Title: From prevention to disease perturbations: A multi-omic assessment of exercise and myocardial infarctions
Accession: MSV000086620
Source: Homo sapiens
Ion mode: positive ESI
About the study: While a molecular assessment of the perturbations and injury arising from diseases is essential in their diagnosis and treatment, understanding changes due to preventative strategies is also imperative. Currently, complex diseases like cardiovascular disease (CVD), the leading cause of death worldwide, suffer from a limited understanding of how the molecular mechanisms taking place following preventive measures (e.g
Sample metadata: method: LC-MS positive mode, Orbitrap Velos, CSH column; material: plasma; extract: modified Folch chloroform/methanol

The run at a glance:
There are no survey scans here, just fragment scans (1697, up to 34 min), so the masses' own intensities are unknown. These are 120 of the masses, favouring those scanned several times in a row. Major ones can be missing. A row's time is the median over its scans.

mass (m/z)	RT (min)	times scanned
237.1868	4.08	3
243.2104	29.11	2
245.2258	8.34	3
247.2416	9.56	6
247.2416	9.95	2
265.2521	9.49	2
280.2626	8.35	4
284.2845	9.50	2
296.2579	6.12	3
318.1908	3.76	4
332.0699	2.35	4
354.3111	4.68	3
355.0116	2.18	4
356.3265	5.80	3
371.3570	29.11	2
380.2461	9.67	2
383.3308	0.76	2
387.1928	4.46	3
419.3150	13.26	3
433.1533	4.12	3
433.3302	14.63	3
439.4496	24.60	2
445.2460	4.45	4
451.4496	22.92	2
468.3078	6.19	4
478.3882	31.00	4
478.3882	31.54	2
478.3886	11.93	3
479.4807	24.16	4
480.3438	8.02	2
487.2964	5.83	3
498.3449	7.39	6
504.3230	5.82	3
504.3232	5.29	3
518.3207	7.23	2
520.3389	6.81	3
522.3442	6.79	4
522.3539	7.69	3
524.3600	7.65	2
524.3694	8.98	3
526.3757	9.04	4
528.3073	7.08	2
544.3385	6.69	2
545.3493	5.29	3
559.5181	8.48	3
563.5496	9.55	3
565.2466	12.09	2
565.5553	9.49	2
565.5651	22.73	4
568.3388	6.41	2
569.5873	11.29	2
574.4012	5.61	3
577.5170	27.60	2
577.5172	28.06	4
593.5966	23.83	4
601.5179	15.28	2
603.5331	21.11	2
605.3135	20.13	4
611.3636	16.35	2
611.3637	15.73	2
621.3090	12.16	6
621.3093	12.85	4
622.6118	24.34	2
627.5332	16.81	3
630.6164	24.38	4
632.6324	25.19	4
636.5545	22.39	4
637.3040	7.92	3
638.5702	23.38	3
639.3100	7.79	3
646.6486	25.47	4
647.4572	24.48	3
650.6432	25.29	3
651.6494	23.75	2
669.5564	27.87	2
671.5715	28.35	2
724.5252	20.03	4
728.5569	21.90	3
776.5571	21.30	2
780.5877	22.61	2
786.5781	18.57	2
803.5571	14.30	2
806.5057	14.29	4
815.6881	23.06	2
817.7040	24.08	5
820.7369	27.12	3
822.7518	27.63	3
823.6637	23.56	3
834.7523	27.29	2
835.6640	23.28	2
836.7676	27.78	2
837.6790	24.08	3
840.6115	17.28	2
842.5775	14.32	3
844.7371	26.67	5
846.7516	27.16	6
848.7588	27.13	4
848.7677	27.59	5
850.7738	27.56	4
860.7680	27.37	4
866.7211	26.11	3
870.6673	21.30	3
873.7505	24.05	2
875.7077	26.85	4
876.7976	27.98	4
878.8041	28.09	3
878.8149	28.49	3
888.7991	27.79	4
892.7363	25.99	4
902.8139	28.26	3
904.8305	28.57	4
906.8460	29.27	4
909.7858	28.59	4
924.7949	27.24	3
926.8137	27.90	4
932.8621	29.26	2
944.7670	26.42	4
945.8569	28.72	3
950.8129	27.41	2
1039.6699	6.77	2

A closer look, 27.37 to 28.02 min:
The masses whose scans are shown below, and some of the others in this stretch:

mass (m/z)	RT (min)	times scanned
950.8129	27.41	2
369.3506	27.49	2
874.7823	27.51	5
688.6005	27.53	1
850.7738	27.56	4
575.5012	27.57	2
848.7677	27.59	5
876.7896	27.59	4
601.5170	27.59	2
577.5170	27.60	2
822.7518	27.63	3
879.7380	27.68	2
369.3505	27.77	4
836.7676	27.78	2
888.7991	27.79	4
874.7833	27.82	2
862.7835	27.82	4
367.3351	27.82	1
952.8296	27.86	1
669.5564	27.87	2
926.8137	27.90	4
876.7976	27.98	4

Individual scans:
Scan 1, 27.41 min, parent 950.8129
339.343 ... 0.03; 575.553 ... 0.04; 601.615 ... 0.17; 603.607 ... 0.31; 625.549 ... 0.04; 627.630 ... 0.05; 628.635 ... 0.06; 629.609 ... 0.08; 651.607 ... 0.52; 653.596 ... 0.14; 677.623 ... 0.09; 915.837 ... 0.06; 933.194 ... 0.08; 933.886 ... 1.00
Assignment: Best ion formula, uncertain: C61H108NO6+. A better scan would help confirm this.
Fragment ions: 677.623 C47H81O2+; 651.607 C45H79O2+; 629.609 C39H81O5+; 627.630 C40H83O4+; 603.607 C41H79O2+; 575.553 C42H71+

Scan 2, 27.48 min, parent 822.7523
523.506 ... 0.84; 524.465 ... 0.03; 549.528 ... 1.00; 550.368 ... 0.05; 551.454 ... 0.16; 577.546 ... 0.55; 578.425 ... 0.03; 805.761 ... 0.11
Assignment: Best ion formula, uncertain: C51H100NO6+. A better scan would help confirm this.

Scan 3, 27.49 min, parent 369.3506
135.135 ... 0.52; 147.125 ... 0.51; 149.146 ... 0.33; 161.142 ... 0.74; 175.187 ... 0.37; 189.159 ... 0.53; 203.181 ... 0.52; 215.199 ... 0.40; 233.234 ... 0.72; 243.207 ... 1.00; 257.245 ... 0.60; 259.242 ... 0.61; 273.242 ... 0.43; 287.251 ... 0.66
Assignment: The ion is C27H45+. A better scan would help confirm this. Some main peaks are unassigned, so the spectrum may be mixed.

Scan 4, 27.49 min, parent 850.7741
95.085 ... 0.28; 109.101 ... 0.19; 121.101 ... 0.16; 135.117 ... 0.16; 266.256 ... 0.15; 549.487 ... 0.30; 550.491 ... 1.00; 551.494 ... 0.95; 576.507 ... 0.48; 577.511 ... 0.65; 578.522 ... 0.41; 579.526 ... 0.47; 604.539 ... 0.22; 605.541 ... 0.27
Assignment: Best ion formula, uncertain: C53H102NO6+. What was isolated is the M+2 isotope of that ion.

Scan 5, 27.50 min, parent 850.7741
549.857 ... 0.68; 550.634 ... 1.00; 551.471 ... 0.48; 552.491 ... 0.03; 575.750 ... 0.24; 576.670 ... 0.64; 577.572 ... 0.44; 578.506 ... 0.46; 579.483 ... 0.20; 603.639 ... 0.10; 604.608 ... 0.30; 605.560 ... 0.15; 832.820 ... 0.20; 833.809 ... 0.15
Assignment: Best ion formula, uncertain: C53H102NO6+. What was isolated is the M+2 isotope of that ion.

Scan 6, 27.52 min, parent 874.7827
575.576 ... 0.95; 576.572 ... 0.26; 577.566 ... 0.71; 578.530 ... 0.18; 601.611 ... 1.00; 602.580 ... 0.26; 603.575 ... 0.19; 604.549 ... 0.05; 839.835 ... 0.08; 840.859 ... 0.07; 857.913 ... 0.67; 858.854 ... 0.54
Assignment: Best ion formula, uncertain: C55H104NO6+.

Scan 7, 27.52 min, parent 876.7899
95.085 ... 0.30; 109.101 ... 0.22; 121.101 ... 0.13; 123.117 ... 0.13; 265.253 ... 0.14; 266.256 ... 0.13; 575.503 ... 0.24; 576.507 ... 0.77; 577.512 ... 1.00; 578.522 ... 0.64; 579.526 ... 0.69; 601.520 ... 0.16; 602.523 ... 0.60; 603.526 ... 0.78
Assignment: The ion is C55H104NO6+. What was isolated is the M+2 isotope of that ion.

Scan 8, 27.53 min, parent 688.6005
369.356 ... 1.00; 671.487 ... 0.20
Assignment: Best ion formula, uncertain: C47H78NO2+. Some main peaks are unassigned, so the spectrum may be mixed.

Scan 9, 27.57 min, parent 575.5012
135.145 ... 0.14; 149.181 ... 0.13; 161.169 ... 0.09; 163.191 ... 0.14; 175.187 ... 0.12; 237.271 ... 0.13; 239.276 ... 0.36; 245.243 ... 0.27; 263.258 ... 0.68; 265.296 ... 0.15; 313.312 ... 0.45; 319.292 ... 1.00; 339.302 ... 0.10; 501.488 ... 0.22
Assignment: The ion is C37H67O4+. A better scan would help confirm this.

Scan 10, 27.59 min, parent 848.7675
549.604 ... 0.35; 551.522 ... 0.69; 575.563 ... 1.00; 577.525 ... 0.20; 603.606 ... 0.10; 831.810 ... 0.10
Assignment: The ion is C53H102NO6+. A better scan would help confirm this.

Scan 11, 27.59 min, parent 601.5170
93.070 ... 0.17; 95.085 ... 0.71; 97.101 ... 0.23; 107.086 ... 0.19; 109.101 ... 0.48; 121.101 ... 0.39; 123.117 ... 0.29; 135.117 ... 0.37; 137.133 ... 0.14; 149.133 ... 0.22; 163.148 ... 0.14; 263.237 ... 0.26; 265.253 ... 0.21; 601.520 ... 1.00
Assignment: Best ion formula, uncertain: C39H69O4+.
Fragment ions: 601.520 C39H69O4+ precursor; 265.253 C18H33O+; 263.237 C18H31O+; 163.148 C12H19+; 149.133 C11H17+; 137.133 C10H17+; 135.117 C10H15+; 123.117 C9H15+; 121.101 C9H13+; 109.101 C8H13+; 107.086 C8H11+; 97.101 C7H13+; 95.085 C7H11+; 93.070 C7H9+

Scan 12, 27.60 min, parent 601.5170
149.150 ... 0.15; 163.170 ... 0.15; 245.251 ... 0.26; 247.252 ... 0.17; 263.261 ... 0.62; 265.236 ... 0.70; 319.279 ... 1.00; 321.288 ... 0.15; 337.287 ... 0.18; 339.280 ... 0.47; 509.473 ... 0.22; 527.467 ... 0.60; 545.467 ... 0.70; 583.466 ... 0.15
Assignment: Best ion formula, uncertain: C39H69O4+. A better scan would help confirm this. Some main peaks are unassigned, so the spectrum may be mixed.

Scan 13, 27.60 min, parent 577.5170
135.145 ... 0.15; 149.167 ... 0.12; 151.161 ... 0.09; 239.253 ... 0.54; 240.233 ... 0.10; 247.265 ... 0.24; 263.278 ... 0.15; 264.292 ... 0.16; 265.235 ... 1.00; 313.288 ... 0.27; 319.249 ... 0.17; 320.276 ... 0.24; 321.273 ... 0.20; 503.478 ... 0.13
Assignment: Best ion formula, uncertain: C37H69O4+. A better scan would help confirm this.

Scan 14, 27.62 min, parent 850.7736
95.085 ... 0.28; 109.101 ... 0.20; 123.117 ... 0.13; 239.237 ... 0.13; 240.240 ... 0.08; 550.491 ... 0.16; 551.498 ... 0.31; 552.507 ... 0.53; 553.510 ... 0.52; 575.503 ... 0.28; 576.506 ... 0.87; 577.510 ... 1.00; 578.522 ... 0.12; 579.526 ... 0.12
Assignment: The ion is C53H102NO6+. What was isolated is the M+2 isotope of that ion.

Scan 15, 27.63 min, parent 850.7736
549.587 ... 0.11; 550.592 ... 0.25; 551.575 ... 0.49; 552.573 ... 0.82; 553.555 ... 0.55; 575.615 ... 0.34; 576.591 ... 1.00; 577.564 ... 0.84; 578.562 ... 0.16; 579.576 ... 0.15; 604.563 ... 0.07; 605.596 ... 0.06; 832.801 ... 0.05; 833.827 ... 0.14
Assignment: Best ion formula, uncertain: C53H102NO6+. What was isolated is the M+2 isotope of that ion.

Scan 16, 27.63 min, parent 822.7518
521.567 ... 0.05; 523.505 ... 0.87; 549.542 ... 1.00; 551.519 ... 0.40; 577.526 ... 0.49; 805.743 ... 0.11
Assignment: Best ion formula, uncertain: C51H100NO6+. A better scan would help confirm this.

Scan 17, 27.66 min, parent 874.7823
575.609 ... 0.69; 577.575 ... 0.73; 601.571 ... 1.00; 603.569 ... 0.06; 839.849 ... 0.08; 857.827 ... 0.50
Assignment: Best ion formula, uncertain: C55H104NO6+. A better scan would help confirm this.

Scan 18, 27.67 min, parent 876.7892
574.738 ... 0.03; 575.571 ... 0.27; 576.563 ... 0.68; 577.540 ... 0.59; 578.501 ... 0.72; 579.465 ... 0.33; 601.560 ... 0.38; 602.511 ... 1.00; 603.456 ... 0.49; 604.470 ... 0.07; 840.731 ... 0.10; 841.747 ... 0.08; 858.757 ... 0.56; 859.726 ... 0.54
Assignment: Best ion formula, uncertain: C55H104NO6+. What was isolated is the M+2 isotope of that ion.

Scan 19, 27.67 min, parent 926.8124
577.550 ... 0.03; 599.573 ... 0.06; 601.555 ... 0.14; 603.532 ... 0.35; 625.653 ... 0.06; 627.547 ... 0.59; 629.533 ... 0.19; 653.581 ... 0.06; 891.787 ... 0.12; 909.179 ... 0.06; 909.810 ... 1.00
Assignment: The ion is C59H108NO6+. A better scan would help confirm this.

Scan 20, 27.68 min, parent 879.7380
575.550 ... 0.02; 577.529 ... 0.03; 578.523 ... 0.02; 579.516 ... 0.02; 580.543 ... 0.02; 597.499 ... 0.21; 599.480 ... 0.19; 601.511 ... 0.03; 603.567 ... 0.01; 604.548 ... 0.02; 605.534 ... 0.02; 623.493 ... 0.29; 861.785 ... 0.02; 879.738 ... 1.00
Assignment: The ion is C55H100NaO6+. A better scan would help confirm this.

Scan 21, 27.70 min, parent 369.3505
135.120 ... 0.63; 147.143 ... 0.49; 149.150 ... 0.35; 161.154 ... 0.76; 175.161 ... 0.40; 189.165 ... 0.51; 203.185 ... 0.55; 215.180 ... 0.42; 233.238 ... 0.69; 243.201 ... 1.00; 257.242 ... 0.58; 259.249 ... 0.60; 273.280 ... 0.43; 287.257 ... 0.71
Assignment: The ion is C27H45+. A better scan would help confirm this. Some main peaks are unassigned, so the spectrum may be mixed.

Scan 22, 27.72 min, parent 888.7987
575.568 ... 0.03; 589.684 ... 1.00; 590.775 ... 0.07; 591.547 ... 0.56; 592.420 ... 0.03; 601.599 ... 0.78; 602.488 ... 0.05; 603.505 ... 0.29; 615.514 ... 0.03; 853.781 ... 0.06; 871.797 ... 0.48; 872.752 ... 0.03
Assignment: Best ion formula, uncertain: C56H106NO6+.

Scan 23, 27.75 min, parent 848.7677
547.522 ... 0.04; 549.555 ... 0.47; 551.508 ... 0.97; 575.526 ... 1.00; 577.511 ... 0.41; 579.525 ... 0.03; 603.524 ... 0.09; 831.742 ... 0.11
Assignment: The ion is C53H102NO6+. A better scan would help confirm this.

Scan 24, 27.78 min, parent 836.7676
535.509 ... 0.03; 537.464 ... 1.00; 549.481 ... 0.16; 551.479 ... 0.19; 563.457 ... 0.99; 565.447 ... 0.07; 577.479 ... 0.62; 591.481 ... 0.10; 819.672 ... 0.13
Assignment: The ion is C52H102NO6+. A better scan would help confirm this. Some main peaks are unassigned, so the spectrum may be mixed.

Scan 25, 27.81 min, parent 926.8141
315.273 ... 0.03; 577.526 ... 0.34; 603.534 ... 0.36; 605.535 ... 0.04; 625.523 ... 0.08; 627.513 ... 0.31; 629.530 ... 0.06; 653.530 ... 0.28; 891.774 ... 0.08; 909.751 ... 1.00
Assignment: Best ion formula, uncertain: C59H108NO6+. Some main peaks are unassigned, so the spectrum may be mixed.

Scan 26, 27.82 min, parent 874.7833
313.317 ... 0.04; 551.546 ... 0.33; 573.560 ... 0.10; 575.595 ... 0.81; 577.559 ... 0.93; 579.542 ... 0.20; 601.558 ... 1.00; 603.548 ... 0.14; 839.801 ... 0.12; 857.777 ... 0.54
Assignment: Best ion formula, uncertain: C55H104NO6+.

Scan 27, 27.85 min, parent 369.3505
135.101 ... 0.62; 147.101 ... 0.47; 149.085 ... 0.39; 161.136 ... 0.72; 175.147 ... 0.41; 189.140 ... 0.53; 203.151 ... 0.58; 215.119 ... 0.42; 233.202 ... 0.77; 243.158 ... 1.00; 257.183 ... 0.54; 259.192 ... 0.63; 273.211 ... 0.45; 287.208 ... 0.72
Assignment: Best ion formula, uncertain: C27H45+. A better scan would help confirm this. Some main peaks are unassigned, so the spectrum may be mixed.

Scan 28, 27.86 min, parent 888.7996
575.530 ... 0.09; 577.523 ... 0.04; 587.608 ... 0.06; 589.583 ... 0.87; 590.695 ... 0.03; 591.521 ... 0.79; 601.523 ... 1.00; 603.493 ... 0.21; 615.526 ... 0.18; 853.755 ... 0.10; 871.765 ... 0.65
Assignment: The ion is C56H106NO6+. A better scan would help confirm this.

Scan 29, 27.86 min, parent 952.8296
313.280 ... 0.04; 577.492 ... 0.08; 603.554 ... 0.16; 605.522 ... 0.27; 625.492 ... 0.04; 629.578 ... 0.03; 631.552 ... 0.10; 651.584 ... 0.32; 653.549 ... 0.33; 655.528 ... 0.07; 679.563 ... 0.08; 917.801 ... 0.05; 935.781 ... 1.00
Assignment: Best ion formula, uncertain: C61H110NO6+. A better scan would help confirm this.

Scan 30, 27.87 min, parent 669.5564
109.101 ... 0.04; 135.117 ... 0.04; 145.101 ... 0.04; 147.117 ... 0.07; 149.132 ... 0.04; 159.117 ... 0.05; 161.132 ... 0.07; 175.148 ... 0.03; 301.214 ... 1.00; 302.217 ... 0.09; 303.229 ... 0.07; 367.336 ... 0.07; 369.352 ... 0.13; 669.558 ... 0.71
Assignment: Tentatively the lipid CE 18:3 (C45H74O2, [M+Na]+).
Fragment ions: 669.558 C45H74NaO2+ precursor; 369.352 C27H45+; 367.336 C27H43+; 303.229 C18H32NaO2+; 301.214 C18H30NaO2+; 161.132 C12H17+; 159.117 C12H15+; 149.132 C11H17+; 147.117 C11H15+

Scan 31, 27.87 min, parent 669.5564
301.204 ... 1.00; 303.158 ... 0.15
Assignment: The ion is C45H74NaO2+. A better scan would help confirm this. Some main peaks are unassigned, so the spectrum may be mixed.

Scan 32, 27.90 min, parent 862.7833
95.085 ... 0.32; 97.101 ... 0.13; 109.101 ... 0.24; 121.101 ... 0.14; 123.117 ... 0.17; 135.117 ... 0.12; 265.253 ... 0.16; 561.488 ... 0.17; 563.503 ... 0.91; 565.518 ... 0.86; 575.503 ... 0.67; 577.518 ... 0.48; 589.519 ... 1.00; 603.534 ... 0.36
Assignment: triacylglycerol; TG 51:2; C54H100O6; [M+NH4]+. Only the total of carbons and double bonds is known.
Fragment ions: 603.534 C39H71O4+; 589.519 C38H69O4+; 577.518 C37H69O4+; 575.503 C37H67O4+; 565.518 C36H69O4+; 563.503 C36H67O4+; 561.488 C36H65O4+; 265.253 C18H33O+; 135.117 C10H15+; 123.117 C9H15+; 121.101 C9H13+; 109.101 C8H13+; 97.101 C7H13+; 95.085 C7H11+

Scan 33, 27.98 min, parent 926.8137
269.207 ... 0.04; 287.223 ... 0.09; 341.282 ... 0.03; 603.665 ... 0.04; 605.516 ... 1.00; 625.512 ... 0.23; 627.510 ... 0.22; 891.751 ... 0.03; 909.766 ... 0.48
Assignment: Best ion formula, uncertain: C59H108NO6+.
Fragment ions: 605.516 C38H69O5+

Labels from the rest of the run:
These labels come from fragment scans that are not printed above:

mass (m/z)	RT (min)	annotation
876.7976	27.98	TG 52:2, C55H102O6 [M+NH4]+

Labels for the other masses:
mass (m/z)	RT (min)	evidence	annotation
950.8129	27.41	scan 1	tentatively C61H108NO6+
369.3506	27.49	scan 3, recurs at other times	probably C27H45+ (the spectrum may be mixed) (perhaps background, or a peak's tail)
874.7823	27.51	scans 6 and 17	tentatively C55H104NO6+
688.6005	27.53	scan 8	tentatively C47H78NO2+ (the spectrum may be mixed)
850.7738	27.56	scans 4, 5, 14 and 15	perhaps an isotope peak of C53H102NO6+
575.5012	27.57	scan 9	probably C37H67O4+
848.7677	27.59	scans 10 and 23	probably C53H102NO6+
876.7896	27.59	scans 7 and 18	perhaps an isotope peak of C55H104NO6+
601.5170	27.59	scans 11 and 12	tentatively C39H69O4+
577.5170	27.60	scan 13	tentatively C37H69O4+
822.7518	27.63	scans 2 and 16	tentatively C51H100NO6+
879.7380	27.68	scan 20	probably C55H100NaO6+
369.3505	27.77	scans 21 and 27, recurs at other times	probably C27H45+ (the spectrum may be mixed) (perhaps background, or a peak's tail)
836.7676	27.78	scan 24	probably C52H102NO6+ (the spectrum may be mixed)
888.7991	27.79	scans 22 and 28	tentatively C56H106NO6+
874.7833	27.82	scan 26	tentatively C55H104NO6+
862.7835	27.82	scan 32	TG 51:2, C54H100O6 [M+NH4]+
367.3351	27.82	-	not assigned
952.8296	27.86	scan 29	tentatively C61H110NO6+
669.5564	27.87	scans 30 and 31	tentatively CE 18:3, C45H74O2 [M+Na]+
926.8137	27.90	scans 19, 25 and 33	probably C59H108NO6+